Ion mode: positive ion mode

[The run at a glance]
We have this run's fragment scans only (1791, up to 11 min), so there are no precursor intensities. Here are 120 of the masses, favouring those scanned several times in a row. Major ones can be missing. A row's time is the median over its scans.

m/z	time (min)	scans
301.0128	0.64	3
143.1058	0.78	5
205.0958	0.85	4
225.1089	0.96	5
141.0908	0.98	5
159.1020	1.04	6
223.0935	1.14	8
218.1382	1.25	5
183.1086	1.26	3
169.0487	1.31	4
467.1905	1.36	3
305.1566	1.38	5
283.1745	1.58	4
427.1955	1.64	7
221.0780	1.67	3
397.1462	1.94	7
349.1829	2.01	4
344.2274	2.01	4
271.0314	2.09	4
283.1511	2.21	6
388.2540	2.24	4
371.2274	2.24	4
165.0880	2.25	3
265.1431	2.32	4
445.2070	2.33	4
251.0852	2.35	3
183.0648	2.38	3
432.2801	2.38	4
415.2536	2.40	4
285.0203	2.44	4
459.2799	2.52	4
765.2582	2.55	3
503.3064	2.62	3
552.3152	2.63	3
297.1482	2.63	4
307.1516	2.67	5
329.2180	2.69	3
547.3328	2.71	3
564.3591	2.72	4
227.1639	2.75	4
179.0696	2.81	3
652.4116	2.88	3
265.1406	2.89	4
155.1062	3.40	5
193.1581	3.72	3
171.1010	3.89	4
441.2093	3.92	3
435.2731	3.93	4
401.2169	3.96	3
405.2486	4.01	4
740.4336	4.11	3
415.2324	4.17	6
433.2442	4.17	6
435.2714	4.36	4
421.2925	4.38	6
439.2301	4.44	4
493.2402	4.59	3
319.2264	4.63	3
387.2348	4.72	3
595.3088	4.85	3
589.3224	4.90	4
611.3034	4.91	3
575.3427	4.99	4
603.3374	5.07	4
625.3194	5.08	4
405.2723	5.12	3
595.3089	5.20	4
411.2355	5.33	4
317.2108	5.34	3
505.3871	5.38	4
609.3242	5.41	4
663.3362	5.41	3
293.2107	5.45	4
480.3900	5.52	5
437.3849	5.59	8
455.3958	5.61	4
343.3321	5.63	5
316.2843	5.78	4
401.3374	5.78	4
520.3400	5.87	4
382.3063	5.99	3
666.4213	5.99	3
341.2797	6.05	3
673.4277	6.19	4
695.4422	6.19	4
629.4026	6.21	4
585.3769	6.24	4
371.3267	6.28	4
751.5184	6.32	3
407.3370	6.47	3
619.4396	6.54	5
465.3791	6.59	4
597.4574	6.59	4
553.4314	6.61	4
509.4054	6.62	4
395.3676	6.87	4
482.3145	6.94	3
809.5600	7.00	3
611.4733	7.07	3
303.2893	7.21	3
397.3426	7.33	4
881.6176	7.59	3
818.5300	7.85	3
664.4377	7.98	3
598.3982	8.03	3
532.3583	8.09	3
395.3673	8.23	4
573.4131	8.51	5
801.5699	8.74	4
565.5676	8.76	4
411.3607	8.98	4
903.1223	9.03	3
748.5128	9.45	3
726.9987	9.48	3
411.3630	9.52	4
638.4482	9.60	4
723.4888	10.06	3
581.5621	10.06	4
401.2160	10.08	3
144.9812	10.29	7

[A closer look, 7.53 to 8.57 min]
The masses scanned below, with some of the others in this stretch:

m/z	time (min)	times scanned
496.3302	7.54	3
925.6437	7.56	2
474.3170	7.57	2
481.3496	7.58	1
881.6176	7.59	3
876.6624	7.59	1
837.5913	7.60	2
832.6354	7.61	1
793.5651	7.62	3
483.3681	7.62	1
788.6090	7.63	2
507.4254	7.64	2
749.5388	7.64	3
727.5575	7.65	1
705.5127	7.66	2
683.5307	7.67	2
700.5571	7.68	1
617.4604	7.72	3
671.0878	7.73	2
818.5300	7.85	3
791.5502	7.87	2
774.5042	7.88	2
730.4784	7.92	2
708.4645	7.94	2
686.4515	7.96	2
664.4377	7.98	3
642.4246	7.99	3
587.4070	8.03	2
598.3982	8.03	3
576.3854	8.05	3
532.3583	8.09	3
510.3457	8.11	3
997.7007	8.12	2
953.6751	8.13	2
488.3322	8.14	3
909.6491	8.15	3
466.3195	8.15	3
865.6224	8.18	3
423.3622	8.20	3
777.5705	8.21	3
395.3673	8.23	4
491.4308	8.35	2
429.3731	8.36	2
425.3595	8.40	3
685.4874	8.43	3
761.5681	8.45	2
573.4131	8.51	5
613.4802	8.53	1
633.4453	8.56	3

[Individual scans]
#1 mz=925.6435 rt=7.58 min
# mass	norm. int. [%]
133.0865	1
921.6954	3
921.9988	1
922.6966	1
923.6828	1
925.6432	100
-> Best ion formula, uncertain: C46H94NaO16+. This ion alone may not settle the call.

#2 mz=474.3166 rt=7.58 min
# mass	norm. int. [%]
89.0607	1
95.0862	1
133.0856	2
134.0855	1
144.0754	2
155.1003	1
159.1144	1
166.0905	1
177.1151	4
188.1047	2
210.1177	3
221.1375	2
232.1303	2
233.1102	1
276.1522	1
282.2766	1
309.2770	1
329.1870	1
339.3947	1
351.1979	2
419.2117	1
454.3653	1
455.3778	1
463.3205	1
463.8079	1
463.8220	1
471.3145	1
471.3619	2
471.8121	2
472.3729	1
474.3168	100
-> Low-mass fragments fit 144.0754 C5H10N3O2+, 133.0856 C6H13O3+. Often a marker: 133.0856 (polyethylene glycol unit); isomers are possible. No confident formula. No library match.

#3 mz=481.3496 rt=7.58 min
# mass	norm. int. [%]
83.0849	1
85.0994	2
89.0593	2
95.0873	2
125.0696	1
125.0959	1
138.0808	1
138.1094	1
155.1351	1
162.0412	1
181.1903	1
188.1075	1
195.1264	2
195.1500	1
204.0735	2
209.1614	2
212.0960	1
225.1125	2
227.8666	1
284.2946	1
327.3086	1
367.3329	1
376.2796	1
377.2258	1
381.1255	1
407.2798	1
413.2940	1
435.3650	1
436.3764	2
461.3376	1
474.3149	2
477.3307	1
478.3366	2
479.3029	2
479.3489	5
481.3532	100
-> Low-mass fragments fit 125.0959 C8H13O+, 89.0593 C4H9O2+, 83.0849 C6H11+. Often a marker: 89.0593 (polyethylene glycol unit); isomers are possible. No confident formula. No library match.

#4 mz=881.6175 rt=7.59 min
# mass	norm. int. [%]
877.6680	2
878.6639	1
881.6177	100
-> Best ion formula, uncertain: C44H90NaO15+. This ion alone may not settle the call.

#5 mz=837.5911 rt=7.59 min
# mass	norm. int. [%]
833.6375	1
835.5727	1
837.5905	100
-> Best ion formula, uncertain: C42H86NaO14+. This ion alone may not settle the call.

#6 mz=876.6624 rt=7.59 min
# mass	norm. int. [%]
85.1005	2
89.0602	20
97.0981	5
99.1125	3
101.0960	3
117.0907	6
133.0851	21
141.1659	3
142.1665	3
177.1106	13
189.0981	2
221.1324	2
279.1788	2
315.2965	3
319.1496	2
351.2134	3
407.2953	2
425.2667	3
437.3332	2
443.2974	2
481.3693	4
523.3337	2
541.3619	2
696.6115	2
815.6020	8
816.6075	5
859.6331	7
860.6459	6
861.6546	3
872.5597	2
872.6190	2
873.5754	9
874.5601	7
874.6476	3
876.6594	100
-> C44H94NO15+; most likely C44H90O15 as [M+NH4]+. No structure assigned. Class: Organooxygen compounds.
Peak formulas, by exact mass: 876.6594 C44H94NO15+ precursor; 859.6331 C44H91O15+ (loss of NH3); 815.6020 C42H87O14+ (loss of C2H7NO); 696.6115 C42H82NO6+; 481.3693 C25H53O8+; 443.2974 C24H43O7+; 425.2667 C27H37O4+; 351.2134 C20H31O5+; 279.1788 C13H27O6+; 221.1324 C17H17+; 177.1106 C8H17O4+; 133.0851 C6H13O3+; 117.0907 C6H13O2+; 101.0960 C6H13O+; 89.0602 C4H9O2+; 85.1005 C6H13+
Chance of each structure for C44H90O15 [M+NH4]+: CCCCCCCCCCCCCCCCOCCOCCOCCOCCOCCOCCOCCOCCOCCOCCOCCOCCOCCOCCO (0.38); CCCCCCCCOCCOCCOCCOCCOCCOCCOCCOCCOCCOCCOCCOCCOCCOCCOCCCCCCCC (0.10); none of these (0.52)

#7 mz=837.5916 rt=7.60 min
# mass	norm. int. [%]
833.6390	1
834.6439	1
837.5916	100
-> Best ion formula, uncertain: C42H86NaO14+. This ion alone may not settle the call.

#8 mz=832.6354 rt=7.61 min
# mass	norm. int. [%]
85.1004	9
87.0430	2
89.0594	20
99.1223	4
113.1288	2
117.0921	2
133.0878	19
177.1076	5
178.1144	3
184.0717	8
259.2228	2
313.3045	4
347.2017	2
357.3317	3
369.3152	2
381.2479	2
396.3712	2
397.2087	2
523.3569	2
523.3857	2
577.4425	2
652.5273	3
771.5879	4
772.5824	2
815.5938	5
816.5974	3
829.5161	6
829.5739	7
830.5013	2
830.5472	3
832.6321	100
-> Low-mass fragments fit 89.0594 C4H9O2+, 87.0430 C4H7O2+, 85.1004 C6H13+. Often a marker: 89.0594 (polyethylene glycol unit); isomers are possible. No confident formula. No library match.

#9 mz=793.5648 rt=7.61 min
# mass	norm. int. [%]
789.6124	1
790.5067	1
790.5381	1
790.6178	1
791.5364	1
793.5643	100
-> Best ion formula, uncertain: C40H82NaO13+. This ion alone may not settle the call.

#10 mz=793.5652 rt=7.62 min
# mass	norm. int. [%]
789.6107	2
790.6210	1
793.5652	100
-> Best ion formula, uncertain: C40H82NaO13+. This ion alone may not settle the call.

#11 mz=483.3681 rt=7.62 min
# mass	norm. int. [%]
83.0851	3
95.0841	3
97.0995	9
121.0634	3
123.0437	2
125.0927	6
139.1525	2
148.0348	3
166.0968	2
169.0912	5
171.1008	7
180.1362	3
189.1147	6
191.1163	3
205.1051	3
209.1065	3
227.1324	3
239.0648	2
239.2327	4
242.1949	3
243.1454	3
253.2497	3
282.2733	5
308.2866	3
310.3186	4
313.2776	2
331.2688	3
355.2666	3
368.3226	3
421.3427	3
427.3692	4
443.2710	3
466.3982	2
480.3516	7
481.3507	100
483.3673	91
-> Best ion formula, uncertain: C28H51O6+.

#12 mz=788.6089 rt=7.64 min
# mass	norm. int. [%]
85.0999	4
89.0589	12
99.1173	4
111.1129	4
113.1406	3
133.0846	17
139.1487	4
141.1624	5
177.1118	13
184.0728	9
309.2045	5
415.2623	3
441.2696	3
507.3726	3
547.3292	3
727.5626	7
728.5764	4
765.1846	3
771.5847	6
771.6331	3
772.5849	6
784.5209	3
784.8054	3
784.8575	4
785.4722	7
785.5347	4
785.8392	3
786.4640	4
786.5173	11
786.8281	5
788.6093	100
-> Low-mass fragments fit 141.1624 C10H21+, 89.0589 C4H9O2+. Often a marker: 89.0589 (polyethylene glycol unit); isomers are possible. No confident formula. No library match.

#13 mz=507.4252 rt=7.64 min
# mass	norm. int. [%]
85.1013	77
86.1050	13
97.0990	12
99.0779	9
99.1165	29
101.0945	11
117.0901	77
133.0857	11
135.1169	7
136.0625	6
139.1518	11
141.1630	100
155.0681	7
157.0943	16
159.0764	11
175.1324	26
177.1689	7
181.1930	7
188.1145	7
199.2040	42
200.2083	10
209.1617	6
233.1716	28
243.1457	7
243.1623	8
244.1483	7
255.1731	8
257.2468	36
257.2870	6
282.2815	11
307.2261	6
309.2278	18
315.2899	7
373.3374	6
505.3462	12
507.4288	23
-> C28H59O7+; most likely C28H58O7 as [M+H]+. No structure assigned. Class: Organooxygen compounds.
Peak formulas, by exact mass: 507.4288 C28H59O7+ precursor; 257.2468 C16H33O2+; 199.2040 C13H27O+; 175.1324 C9H19O3+; 141.1630 C10H21+; 135.1169 C10H15+; 117.0901 C6H13O2+; 99.1165 C7H15+; 85.1013 C6H13+
Chance of each structure for C28H58O7 [M+H]+: CCCCCCCCCCOCC(C)OCC(C)OCC(C)OCC(C)OCC(C)OCC(C)O (in silico) (0.13); none of these (0.87)

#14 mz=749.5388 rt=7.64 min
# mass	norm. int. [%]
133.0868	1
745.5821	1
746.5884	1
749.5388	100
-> Best ion formula, uncertain: C38H78NaO12+. This ion alone may not settle the call.

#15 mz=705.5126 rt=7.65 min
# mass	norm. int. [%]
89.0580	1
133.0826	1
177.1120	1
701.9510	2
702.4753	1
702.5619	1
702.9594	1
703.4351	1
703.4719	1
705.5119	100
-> Best ion formula, uncertain: C36H74NaO11+. This ion alone may not settle the call.

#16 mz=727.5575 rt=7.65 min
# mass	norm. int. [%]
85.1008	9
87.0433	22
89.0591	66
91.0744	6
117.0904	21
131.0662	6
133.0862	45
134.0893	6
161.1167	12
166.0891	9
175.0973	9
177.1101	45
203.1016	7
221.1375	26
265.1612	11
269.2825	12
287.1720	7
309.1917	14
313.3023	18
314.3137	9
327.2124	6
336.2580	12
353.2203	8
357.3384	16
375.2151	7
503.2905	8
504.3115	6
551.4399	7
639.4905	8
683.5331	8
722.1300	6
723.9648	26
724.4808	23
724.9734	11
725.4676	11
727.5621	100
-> Low-mass fragments fit 161.1167 C8H17O3+, 117.0904 C6H13O2+, 91.0744 C4H11O2+, 89.0591 C4H9O2+, 87.0433 C4H7O2+, 85.1008 C6H13+. Often a marker: 89.0591 (polyethylene glycol unit); isomers are possible. No confident formula. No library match.

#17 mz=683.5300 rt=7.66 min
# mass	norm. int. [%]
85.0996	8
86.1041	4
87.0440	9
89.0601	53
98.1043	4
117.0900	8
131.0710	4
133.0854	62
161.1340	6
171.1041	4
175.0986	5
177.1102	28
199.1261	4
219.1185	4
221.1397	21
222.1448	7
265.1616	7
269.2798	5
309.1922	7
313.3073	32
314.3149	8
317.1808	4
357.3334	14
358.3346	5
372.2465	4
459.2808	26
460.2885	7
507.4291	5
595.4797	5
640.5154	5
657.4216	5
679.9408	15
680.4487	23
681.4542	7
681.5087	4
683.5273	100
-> Best ion formula, uncertain: C36H75O11+. A better scan would help confirm this.
Peak formulas, by exact mass: 683.5273 C36H75O11+ precursor; 357.3334 C22H45O3+; 313.3073 C20H41O2+; 133.0854 C6H13O3+; 117.0900 C6H13O2+; 89.0601 C4H9O2+; 87.0440 C4H7O2+
Chance of each structure for C36H74O11 [M+H]+: CCCCCCCCCCCCCCCCOCCOCCOCCOCCOCCOCCOCCOCCOCCOCCO (0.24); none of these (0.76)

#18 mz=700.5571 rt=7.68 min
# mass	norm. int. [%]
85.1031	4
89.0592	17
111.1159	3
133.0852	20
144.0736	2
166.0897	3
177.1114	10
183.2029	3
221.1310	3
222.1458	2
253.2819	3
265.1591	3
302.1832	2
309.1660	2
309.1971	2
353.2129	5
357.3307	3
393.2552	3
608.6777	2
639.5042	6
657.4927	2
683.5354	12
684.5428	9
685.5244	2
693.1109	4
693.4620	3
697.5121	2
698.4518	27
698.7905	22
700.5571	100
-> Best ion formula, uncertain: C36H78NO11+.

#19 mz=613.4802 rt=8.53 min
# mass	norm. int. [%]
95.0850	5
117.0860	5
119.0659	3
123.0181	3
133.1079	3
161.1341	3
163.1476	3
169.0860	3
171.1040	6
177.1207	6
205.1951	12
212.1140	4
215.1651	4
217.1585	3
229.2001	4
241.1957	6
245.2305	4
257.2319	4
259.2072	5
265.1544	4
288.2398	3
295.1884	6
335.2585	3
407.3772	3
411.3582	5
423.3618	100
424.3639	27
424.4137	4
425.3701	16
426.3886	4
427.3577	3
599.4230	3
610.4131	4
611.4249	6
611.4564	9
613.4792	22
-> Best ion formula, uncertain: C38H62N4NaO+. A better scan would help confirm this.
Peak formulas, by exact mass: 613.4792 C38H62N4NaO+ precursor; 423.3618 C30H47O+ (loss of C8H15N4Na); 411.3582 C27H48NaO+; 295.1884 C16H24N4Na+; 205.1951 C15H25+; 95.0850 C7H11+

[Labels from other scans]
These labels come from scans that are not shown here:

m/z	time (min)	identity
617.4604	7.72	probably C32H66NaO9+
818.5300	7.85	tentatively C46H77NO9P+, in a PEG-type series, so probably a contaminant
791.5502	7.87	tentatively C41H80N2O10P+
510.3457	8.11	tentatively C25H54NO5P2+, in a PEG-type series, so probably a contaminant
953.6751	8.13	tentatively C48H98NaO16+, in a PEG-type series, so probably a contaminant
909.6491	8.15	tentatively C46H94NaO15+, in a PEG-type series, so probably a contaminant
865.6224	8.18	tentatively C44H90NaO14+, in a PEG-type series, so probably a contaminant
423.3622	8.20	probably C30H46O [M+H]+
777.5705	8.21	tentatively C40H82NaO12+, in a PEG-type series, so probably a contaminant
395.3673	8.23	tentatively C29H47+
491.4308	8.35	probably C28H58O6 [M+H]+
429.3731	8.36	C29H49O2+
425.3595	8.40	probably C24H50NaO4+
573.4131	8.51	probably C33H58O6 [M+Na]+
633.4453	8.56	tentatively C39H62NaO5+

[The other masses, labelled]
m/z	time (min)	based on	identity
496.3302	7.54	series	probably an ethoxylated polymer, in a series with steps of C2H4O
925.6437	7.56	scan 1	tentatively C46H94NaO16+
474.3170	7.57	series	probably an ethoxylated polymer, in a series with steps of C2H4O
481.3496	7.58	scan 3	unknown
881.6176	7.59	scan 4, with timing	probably [M+Na]+ of the molecule that gives 876.6624 (C44H90O15)
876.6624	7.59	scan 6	probably C44H90O15 [M+NH4]+
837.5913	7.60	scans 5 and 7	tentatively C42H86NaO14+
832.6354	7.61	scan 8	unknown
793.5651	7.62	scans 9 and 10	tentatively C40H82NaO13+
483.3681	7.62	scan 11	tentatively C28H51O6+
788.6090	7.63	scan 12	unknown
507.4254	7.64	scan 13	probably C28H58O7 [M+H]+, in a PEG-type series, so probably a contaminant
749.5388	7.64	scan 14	tentatively C38H78NaO12+
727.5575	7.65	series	probably an ethoxylated polymer, in a series with steps of C2H4O
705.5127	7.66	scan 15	tentatively C36H74NaO11+
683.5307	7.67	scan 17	tentatively C36H75O11+, in a PEG-type series, so probably a contaminant
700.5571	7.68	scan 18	tentatively C36H78NO11+
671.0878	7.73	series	probably an ethoxylated polymer, in a series with steps of C2H4O
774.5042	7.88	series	probably an ethoxylated polymer, in a series with steps of C2H4O
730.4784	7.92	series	probably an ethoxylated polymer, in a series with steps of C2H4O
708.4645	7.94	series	probably an ethoxylated polymer, in a series with steps of C2H4O
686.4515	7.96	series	probably an ethoxylated polymer, in a series with steps of C2H4O
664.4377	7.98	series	probably an ethoxylated polymer, in a series with steps of C2H4O
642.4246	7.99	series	probably an ethoxylated polymer, in a series with steps of C2H4O
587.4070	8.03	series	probably an ethoxylated polymer, in a series with steps of C2H4O
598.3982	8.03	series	probably an ethoxylated polymer, in a series with steps of C2H4O
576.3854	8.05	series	probably an ethoxylated polymer, in a series with steps of C2H4O
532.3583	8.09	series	probably an ethoxylated polymer, in a series with steps of C2H4O
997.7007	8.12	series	probably an ethoxylated polymer, in a series with steps of C2H4O
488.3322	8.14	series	probably an ethoxylated polymer, in a series with steps of C2H4O
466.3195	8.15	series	probably an ethoxylated polymer, in a series with steps of C2H4O
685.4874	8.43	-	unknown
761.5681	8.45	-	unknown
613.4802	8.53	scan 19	tentatively C38H62N4NaO+

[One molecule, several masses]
- At 7.59 min, 2 masses probably come from one molecule, C44H90O15: 876.6624 [M+NH4]+ and 881.6176 [M+Na]+.